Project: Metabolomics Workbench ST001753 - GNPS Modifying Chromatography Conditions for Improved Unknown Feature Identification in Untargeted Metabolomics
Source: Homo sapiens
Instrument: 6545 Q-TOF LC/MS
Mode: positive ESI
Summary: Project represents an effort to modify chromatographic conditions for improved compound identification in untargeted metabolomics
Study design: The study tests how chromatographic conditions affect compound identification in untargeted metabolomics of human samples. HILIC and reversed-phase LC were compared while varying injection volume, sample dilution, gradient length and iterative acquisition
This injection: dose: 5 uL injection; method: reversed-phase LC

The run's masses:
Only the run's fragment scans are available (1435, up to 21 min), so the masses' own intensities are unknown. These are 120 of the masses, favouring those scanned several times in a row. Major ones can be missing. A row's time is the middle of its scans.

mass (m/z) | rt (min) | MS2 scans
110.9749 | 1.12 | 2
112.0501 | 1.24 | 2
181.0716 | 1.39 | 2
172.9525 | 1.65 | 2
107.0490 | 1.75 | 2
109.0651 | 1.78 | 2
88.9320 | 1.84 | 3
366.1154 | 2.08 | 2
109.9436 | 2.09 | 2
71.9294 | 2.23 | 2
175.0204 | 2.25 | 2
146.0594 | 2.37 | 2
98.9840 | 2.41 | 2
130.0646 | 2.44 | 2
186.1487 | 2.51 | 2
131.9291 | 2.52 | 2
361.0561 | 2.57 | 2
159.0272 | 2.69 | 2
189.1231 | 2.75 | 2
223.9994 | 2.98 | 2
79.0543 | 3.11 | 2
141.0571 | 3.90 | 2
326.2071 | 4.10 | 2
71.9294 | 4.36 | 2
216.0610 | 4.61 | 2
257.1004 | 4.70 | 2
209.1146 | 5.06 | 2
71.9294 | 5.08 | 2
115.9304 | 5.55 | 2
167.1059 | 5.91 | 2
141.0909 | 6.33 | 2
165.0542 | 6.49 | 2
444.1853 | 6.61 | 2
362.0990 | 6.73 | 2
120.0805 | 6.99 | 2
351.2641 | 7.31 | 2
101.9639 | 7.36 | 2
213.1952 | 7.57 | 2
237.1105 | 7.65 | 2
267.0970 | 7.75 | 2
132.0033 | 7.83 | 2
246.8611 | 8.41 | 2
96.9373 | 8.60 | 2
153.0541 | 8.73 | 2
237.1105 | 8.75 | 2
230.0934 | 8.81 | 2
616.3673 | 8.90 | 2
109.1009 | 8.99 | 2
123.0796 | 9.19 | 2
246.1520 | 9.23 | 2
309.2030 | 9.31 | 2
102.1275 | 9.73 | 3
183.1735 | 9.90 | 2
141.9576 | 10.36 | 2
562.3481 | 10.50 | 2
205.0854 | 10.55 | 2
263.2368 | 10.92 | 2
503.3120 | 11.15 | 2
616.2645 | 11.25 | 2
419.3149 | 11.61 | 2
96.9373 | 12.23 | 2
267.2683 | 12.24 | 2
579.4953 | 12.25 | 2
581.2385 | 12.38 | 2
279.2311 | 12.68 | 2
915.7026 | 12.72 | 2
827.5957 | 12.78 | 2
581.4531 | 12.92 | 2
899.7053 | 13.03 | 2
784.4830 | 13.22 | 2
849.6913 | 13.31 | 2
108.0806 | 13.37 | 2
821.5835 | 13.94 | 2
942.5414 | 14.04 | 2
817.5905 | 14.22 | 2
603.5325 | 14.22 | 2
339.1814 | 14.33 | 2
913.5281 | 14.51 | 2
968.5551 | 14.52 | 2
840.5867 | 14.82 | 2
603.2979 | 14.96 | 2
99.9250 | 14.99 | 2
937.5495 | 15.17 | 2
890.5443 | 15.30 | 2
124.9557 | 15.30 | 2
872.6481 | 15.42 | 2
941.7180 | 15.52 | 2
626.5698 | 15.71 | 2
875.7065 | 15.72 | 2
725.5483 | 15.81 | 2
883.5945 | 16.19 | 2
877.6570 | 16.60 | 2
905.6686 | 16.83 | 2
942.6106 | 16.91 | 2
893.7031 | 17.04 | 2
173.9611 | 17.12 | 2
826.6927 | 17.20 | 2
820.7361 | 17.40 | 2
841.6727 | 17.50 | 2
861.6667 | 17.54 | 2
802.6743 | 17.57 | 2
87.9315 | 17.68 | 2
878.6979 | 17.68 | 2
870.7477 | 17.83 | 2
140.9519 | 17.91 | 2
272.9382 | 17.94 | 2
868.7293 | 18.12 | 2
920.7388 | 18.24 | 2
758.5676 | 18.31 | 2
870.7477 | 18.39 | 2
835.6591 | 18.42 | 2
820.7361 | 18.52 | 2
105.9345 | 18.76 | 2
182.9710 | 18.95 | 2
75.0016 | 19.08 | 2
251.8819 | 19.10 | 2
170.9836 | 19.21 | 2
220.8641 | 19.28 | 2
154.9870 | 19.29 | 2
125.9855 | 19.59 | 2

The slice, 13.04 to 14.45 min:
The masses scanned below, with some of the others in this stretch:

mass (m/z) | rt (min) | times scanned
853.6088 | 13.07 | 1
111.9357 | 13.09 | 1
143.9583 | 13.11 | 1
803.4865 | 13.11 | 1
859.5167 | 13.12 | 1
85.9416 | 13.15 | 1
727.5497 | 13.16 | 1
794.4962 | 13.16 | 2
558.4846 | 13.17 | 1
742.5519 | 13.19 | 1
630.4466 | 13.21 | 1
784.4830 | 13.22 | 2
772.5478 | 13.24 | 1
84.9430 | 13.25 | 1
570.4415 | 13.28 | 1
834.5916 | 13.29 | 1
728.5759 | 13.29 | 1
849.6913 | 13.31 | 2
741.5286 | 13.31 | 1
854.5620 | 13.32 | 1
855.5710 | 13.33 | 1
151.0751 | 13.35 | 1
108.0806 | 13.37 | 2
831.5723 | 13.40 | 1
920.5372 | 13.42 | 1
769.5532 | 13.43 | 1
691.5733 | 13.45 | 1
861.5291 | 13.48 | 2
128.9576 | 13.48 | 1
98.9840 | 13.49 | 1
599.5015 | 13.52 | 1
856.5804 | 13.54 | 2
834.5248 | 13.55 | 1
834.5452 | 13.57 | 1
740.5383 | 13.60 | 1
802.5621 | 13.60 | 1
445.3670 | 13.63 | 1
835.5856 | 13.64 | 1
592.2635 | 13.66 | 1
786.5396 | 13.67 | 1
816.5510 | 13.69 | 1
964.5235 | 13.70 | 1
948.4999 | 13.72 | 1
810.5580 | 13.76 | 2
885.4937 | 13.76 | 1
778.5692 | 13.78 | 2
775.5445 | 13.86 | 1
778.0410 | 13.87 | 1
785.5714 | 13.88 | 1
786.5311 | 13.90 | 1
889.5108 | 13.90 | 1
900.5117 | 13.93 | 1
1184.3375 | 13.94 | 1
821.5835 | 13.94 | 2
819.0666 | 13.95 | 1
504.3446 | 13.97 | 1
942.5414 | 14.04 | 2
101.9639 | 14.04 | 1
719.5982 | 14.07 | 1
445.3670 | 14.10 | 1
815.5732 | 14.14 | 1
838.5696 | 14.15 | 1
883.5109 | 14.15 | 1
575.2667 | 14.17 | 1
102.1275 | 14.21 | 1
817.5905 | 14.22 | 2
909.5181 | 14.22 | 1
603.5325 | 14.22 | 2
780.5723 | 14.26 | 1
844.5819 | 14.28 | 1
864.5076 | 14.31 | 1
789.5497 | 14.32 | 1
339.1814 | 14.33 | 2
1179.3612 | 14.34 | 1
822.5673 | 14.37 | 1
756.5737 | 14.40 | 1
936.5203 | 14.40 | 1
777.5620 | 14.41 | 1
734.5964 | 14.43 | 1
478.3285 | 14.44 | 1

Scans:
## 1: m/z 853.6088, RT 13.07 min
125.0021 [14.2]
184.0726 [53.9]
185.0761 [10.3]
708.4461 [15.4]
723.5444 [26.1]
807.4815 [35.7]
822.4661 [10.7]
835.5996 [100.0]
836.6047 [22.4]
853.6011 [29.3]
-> Neutral losses: H2O to 835.5996. Formula: undetermined. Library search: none.

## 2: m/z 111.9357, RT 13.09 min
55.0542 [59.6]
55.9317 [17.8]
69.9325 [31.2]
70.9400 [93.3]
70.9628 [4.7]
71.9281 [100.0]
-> Reads as inorganic or metal-containing ion.

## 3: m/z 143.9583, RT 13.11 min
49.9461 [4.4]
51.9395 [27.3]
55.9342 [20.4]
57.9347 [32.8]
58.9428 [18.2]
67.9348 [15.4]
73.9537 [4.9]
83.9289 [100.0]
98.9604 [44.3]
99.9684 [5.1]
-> Reads as inorganic or metal-containing ion.

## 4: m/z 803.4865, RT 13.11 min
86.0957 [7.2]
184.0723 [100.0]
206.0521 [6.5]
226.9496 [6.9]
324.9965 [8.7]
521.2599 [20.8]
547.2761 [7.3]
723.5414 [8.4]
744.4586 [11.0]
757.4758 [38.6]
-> Neutral losses: CH2O2 to 757.4758. Small ions: 86.0957 C5H12N+. Formula: undetermined. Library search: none.

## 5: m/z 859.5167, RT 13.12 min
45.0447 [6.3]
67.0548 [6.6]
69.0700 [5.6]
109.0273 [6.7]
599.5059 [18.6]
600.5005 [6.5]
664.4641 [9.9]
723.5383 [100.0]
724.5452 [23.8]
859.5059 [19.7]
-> Small ions: 69.0700 C5H9+, 67.0548 C5H7+. Formula: undetermined. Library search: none.

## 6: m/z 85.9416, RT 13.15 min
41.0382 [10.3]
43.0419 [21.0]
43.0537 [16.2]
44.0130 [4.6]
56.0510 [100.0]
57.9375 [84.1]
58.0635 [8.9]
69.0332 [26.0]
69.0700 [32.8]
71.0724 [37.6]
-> Formula: undetermined. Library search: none.

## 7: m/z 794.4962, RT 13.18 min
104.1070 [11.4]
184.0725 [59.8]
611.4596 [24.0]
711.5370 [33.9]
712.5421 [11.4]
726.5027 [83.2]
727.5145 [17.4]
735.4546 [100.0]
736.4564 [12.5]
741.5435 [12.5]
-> A weak lead: PS 37:6, C43H72NO10P, [M+H]+.
Peak assignments:
- 104.1070 C5H14NO+
- 184.0725 C5H15NO4P+
- 735.4546 C41H68O9P+ (loss of C2H5NO)

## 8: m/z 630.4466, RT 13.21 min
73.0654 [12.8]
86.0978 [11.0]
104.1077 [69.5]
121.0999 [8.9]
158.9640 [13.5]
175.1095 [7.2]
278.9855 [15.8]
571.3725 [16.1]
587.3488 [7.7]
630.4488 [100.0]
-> Probably LPC 24:0, C32H66NO7P, as [M+Na]+.
Peak assignments:
- 73.0654 C4H9O+
- 104.1077 C5H14NO+
- 121.0999 C9H13+
- 571.3725 C29H57NaO7P+ (loss of C3H9N)
- 630.4488 C32H66NNaO7P+ precursor

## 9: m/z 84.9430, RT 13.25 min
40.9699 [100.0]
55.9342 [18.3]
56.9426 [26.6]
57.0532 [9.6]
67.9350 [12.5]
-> Reads as inorganic or metal-containing ion.

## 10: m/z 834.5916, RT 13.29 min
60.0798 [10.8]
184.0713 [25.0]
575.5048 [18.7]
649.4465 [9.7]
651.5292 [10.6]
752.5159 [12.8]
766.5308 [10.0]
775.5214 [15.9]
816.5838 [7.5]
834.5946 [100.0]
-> Neutral losses: H2O to 816.5838, C5H8 to 766.5308. Small ions: 60.0798 C3H10N+. Formula: undetermined. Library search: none.

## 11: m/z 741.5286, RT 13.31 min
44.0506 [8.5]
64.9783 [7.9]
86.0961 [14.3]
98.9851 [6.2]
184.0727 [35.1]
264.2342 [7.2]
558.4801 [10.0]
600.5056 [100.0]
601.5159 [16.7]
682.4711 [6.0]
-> Neutral losses: C2H8NO4P to 600.5056. Small ions: 86.0961 C5H12N+, 44.0506 C2H6N+. Formula: undetermined. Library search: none.

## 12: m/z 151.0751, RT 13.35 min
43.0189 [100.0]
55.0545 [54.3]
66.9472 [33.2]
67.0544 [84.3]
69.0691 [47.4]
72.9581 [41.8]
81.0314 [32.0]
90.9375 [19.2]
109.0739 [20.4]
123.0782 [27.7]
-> Composition C9H11O2+; not identified further.
Peak assignments:
- 43.0189 C2H3O+
- 55.0545 C4H7+ (loss of C5H4O2)
- 67.0544 C5H7+ (loss of C4H4O2)
- 69.0691 C5H9+ (loss of C4H2O2)

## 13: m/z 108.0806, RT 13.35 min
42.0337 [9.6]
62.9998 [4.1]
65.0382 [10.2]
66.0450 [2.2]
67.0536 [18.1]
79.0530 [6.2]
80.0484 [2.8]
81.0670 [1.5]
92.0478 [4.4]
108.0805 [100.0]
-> Composition C7H10N+; not identified further.
Peak assignments:
- 42.0337 C2H4N+ (loss of C5H6)
- 65.0382 C5H5+ (loss of C2H5N)
- 67.0536 C5H7+ (loss of C2H3N)
- 79.0530 C6H7+ (loss of CH3N)
- 80.0484 C5H6N+ (loss of C2H4)
- 108.0805 C7H10N+ precursor

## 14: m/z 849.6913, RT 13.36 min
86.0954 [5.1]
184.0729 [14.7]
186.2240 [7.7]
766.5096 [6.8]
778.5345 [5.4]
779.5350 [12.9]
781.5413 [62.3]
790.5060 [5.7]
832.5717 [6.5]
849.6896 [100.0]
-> Small ions: 86.0954 C5H12N+. Formula: undetermined. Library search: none.

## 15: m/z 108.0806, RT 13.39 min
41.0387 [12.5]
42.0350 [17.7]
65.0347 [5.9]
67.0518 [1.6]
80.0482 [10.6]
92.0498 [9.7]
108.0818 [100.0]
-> [M+H]+ of C7H9N; a weak lead is 2,6-Dimethylpyridine, Cc1cccc(C)n1 or something close to it.
Peak assignments:
- 41.0387 C3H5+ (loss of C4H5N)
- 42.0350 C2H4N+ (loss of C5H6)
- 80.0482 C5H6N+ (loss of C2H4)
- 92.0498 C6H6N+ (loss of CH4)
- 108.0818 C7H10N+ precursor
Chance of each structure for C7H9N [M+H]+:
- 2,6-Dimethylpyridine, Cc1cccc(C)n1 (28%)
- 2,4-Lutidine, Cc1ccnc(C)c1 (16%)
- 2,5-dimethylpyridine, Cc1ccc(C)nc1 (3%)
- not listed (53%)

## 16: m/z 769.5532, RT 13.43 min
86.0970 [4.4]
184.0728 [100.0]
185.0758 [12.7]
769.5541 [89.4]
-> Ion formula probably C42H78N2O8P+.
Peak assignments:
- 86.0970 C5H12N+
- 184.0728 C5H15NO4P+
- 769.5541 C42H78N2O8P+ precursor

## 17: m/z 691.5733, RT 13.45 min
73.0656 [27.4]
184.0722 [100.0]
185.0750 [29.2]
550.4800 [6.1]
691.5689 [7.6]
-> Lipid: SM 33:0;O2 (C38H79N2O6P, [M+H]+).
Peak assignments:
- 73.0656 C4H9O+
- 184.0722 C5H15NO4P+
- 691.5689 C38H80N2O6P+ precursor

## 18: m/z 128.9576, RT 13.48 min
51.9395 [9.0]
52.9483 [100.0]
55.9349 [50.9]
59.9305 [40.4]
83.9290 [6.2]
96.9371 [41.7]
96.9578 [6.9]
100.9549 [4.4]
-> Reads as inorganic or metal-containing ion.

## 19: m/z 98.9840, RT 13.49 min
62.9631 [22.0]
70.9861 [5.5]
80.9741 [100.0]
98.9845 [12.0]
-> Neutral losses: H2O to 80.9741, 2 H2O to 62.9631. Formula: undetermined. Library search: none.

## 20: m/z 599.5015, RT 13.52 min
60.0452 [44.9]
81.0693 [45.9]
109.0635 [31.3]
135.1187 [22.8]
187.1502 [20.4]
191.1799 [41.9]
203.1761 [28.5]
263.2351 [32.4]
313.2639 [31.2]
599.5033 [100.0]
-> Small ions: 81.0693 C6H9+, 60.0452 C2H6NO+. Formula: undetermined. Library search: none.

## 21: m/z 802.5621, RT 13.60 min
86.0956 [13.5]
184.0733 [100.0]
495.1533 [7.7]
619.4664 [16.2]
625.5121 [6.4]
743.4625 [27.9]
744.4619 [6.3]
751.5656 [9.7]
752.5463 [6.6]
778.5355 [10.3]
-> Ion formula probably C43H81NO10P+.
Peak assignments:
- 86.0956 C5H12N+
- 184.0733 C5H15NO4P+
- 619.4664 C34H68O7P+
- 752.5463 C39H79NO10P+ (loss of C4H2)

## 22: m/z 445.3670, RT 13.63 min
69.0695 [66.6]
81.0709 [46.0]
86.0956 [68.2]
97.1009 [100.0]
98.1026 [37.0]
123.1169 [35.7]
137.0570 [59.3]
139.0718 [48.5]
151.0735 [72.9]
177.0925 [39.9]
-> Small ions: 123.1169 C9H15+, 97.1009 C7H13+, 86.0956 C5H12N+, 81.0709 C6H9+, 69.0695 C5H9+. Possible markers: 86.0956 (leucine or isoleucine immonium). Formula: undetermined. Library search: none.

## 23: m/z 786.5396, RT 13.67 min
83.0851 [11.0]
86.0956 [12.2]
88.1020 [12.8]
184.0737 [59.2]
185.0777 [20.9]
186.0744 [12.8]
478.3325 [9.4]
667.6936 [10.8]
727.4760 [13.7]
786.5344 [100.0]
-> Small ions: 86.0956 C5H12N+, 83.0851 C6H11+. Formula: undetermined. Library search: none.

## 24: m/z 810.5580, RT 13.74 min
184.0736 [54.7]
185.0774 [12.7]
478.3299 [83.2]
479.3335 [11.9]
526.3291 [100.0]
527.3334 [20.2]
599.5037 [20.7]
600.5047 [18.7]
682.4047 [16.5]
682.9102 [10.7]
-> Formula: undetermined. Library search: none.

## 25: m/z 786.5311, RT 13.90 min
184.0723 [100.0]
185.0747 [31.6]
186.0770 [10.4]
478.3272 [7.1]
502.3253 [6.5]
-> Ion formula probably C42H77NO10P+.
Peak assignments:
- 184.0723 C5H15NO4P+
- 478.3272 C24H49NO6P+

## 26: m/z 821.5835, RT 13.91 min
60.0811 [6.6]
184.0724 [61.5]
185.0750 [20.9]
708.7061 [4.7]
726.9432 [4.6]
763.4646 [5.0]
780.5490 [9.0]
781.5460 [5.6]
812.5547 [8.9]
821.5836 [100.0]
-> A weak lead: PC 38:7, C46H78NO8P, [M+NH4]+.
Peak assignments:
- 60.0811 C3H10N+
- 184.0724 C5H15NO4P+
- 780.5490 C44H79NO8P+ (loss of C2H3N)
- 781.5460 C43H78N2O8P+ (loss of C3H4)
- 821.5836 C46H82N2O8P+ precursor

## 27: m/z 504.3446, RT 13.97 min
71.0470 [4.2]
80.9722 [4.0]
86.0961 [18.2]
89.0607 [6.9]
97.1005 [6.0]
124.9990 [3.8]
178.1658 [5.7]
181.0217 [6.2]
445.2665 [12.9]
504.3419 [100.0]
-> A weak lead: LPC O-18:3, C26H50NO6P, [M+H]+.
Peak assignments:
- 86.0961 C5H12N+
- 97.1005 C7H13+
- 124.9990 C2H6O4P+
- 504.3419 C26H51NO6P+ precursor

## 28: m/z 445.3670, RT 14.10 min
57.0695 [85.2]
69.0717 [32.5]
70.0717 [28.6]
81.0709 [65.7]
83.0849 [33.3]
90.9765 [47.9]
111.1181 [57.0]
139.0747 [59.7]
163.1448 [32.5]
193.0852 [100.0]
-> Ion formula probably C29H49O3+.
Peak assignments:
- 57.0695 C4H9+
- 81.0709 C6H9+
- 83.0849 C6H11+
- 139.0747 C8H11O2+
- 193.0852 C11H13O3+

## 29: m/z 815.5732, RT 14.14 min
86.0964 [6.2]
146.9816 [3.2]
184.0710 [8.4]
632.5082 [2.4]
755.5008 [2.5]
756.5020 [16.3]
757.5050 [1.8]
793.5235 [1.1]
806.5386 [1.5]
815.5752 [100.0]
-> Neutral losses: C3H9N to 756.5020. Small ions: 86.0964 C5H12N+. Formula: undetermined. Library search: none.

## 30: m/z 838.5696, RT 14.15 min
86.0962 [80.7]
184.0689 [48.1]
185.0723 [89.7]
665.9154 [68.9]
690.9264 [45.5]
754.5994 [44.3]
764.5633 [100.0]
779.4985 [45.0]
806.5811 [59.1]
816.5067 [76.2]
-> Neutral losses: C3H9N to 779.4985, C2H2O3 to 764.5633. Small ions: 86.0962 C5H12N+. Possible markers: 86.0962 (leucine or isoleucine immonium). Formula: undetermined. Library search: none.

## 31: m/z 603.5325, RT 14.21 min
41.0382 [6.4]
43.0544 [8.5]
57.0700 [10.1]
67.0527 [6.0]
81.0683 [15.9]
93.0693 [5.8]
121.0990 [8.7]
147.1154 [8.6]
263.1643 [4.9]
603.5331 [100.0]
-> Ion formula probably C39H71O4+.

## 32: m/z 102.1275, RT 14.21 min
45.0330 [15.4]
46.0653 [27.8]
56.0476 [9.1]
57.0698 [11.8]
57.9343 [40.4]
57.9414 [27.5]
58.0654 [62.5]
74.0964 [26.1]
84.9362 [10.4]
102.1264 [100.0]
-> Ion C6H16N+, likely [M+H]+ of C6H15N; structure open.
Peak assignments:
- 46.0653 C2H8N+ (loss of C4H8)
- 57.0698 C4H9+ (loss of C2H7N)
- 58.0654 C3H8N+ (loss of C3H8)
- 74.0964 C4H12N+ (loss of C2H4)
- 102.1264 C6H16N+ precursor

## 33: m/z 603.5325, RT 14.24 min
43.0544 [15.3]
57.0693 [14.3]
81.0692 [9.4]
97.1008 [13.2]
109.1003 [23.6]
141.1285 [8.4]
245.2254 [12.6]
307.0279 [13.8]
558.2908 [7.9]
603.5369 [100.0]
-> Small ions: 97.1008 C7H13+, 57.0693 C4H9+, 43.0544 C3H7+. Tentative formulas, best first: C39H71O4+, score 0.32; C34H71N2O6+, score 0.23. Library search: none.

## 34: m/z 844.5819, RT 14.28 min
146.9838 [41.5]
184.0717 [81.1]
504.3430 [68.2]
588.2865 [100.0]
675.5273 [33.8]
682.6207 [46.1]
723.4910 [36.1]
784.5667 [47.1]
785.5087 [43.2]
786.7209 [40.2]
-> Ion formula probably C47H84NNaO8P+.
Peak assignments:
- 146.9838 C4H4O4P+
- 785.5087 C44H75NaO8P+ (loss of C3H9N)

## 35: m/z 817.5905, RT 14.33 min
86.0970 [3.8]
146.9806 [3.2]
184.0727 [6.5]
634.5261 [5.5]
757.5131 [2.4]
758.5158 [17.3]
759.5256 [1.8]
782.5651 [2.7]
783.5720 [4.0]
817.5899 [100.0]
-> Neutral losses: C3H9N to 758.5158. Small ions: 86.0970 C5H12N+. Formula: undetermined. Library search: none.

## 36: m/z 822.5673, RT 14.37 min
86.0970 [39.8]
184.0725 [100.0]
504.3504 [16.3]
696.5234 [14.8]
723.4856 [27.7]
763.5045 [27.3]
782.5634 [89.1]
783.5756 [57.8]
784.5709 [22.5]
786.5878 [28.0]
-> A weak lead: PC 38:6;O, C46H80NO9P, [M+H]+.
Peak assignments:
- 86.0970 C5H12N+
- 184.0725 C5H15NO4P+
- 723.4856 C40H70NO8P+•

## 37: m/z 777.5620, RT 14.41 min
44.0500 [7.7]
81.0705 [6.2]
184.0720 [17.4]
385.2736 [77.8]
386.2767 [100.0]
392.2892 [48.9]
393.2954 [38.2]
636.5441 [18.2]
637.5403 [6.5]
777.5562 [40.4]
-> Neutral losses: C2H8NO4P to 636.5441. Small ions: 81.0705 C6H9+, 44.0500 C2H6N+. Formula: undetermined. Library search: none.

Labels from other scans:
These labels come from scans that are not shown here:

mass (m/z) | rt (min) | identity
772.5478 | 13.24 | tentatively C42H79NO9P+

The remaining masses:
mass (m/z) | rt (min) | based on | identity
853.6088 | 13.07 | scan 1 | unknown
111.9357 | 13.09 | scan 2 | probably an inorganic or metal-containing ion
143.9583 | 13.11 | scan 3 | probably an inorganic or metal-containing ion
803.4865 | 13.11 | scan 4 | unknown
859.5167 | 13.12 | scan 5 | unknown
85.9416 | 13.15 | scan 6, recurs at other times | unknown (perhaps background, or a peak's tail)
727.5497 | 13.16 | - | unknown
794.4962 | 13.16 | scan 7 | tentatively PS 37:6, C43H72NO10P [M+H]+
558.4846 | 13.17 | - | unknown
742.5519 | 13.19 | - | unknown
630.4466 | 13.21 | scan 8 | likely LPC 24:0, C32H66NO7P [M+Na]+
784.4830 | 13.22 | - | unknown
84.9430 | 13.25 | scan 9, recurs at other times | probably an inorganic or metal-containing ion (perhaps background, or a peak's tail)
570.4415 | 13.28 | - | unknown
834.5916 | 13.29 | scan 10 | unknown
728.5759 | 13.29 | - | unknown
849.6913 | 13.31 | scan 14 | unknown
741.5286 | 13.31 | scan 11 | unknown
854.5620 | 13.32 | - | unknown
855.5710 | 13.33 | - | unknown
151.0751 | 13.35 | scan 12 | C9H11O2+
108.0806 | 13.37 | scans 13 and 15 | tentatively 2,6-Dimethylpyridine or an isomer, C7H9N [M+H]+, usually a lab contaminant
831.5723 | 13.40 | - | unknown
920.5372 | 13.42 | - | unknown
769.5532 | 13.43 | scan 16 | tentatively C42H78N2O8P+
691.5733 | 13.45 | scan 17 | SM 33:0;O2, C38H79N2O6P [M+H]+
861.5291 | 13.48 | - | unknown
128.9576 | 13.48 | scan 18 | probably an inorganic or metal-containing ion
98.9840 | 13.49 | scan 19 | unknown
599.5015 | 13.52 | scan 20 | unknown
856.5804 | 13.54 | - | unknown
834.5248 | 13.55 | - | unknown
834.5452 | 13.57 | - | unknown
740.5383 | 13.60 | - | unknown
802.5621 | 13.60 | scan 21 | tentatively C43H81NO10P+
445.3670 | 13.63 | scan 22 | unknown
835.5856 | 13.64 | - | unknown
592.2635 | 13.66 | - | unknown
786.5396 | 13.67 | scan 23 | unknown
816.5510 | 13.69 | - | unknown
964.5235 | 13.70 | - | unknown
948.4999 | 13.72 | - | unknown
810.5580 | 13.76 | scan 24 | unknown
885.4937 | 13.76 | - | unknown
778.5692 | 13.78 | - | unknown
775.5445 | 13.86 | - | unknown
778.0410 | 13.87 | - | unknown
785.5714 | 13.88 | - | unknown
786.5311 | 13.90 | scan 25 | tentatively C42H77NO10P+
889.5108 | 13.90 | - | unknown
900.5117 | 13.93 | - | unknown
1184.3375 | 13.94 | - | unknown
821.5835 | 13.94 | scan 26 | tentatively PC 38:7, C46H78NO8P [M+NH4]+
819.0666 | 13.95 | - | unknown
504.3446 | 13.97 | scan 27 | tentatively LPC O-18:3, C26H50NO6P [M+H]+
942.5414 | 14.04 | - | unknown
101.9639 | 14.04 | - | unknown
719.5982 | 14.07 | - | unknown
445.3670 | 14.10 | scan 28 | tentatively C29H49O3+
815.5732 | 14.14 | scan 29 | unknown
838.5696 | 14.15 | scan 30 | unknown
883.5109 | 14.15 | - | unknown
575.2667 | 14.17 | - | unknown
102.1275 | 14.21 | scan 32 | probably C6H15N [M+H]+
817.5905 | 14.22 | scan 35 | unknown
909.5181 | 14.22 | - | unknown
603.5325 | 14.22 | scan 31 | tentatively C39H71O4+
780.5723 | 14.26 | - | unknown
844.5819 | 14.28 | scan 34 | tentatively C47H84NNaO8P+
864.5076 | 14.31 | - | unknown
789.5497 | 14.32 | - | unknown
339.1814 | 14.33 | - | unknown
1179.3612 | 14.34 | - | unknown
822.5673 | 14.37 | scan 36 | tentatively PC 38:6;O, C46H80NO9P [M+H]+
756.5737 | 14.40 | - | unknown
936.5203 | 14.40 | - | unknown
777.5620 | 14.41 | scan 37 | unknown
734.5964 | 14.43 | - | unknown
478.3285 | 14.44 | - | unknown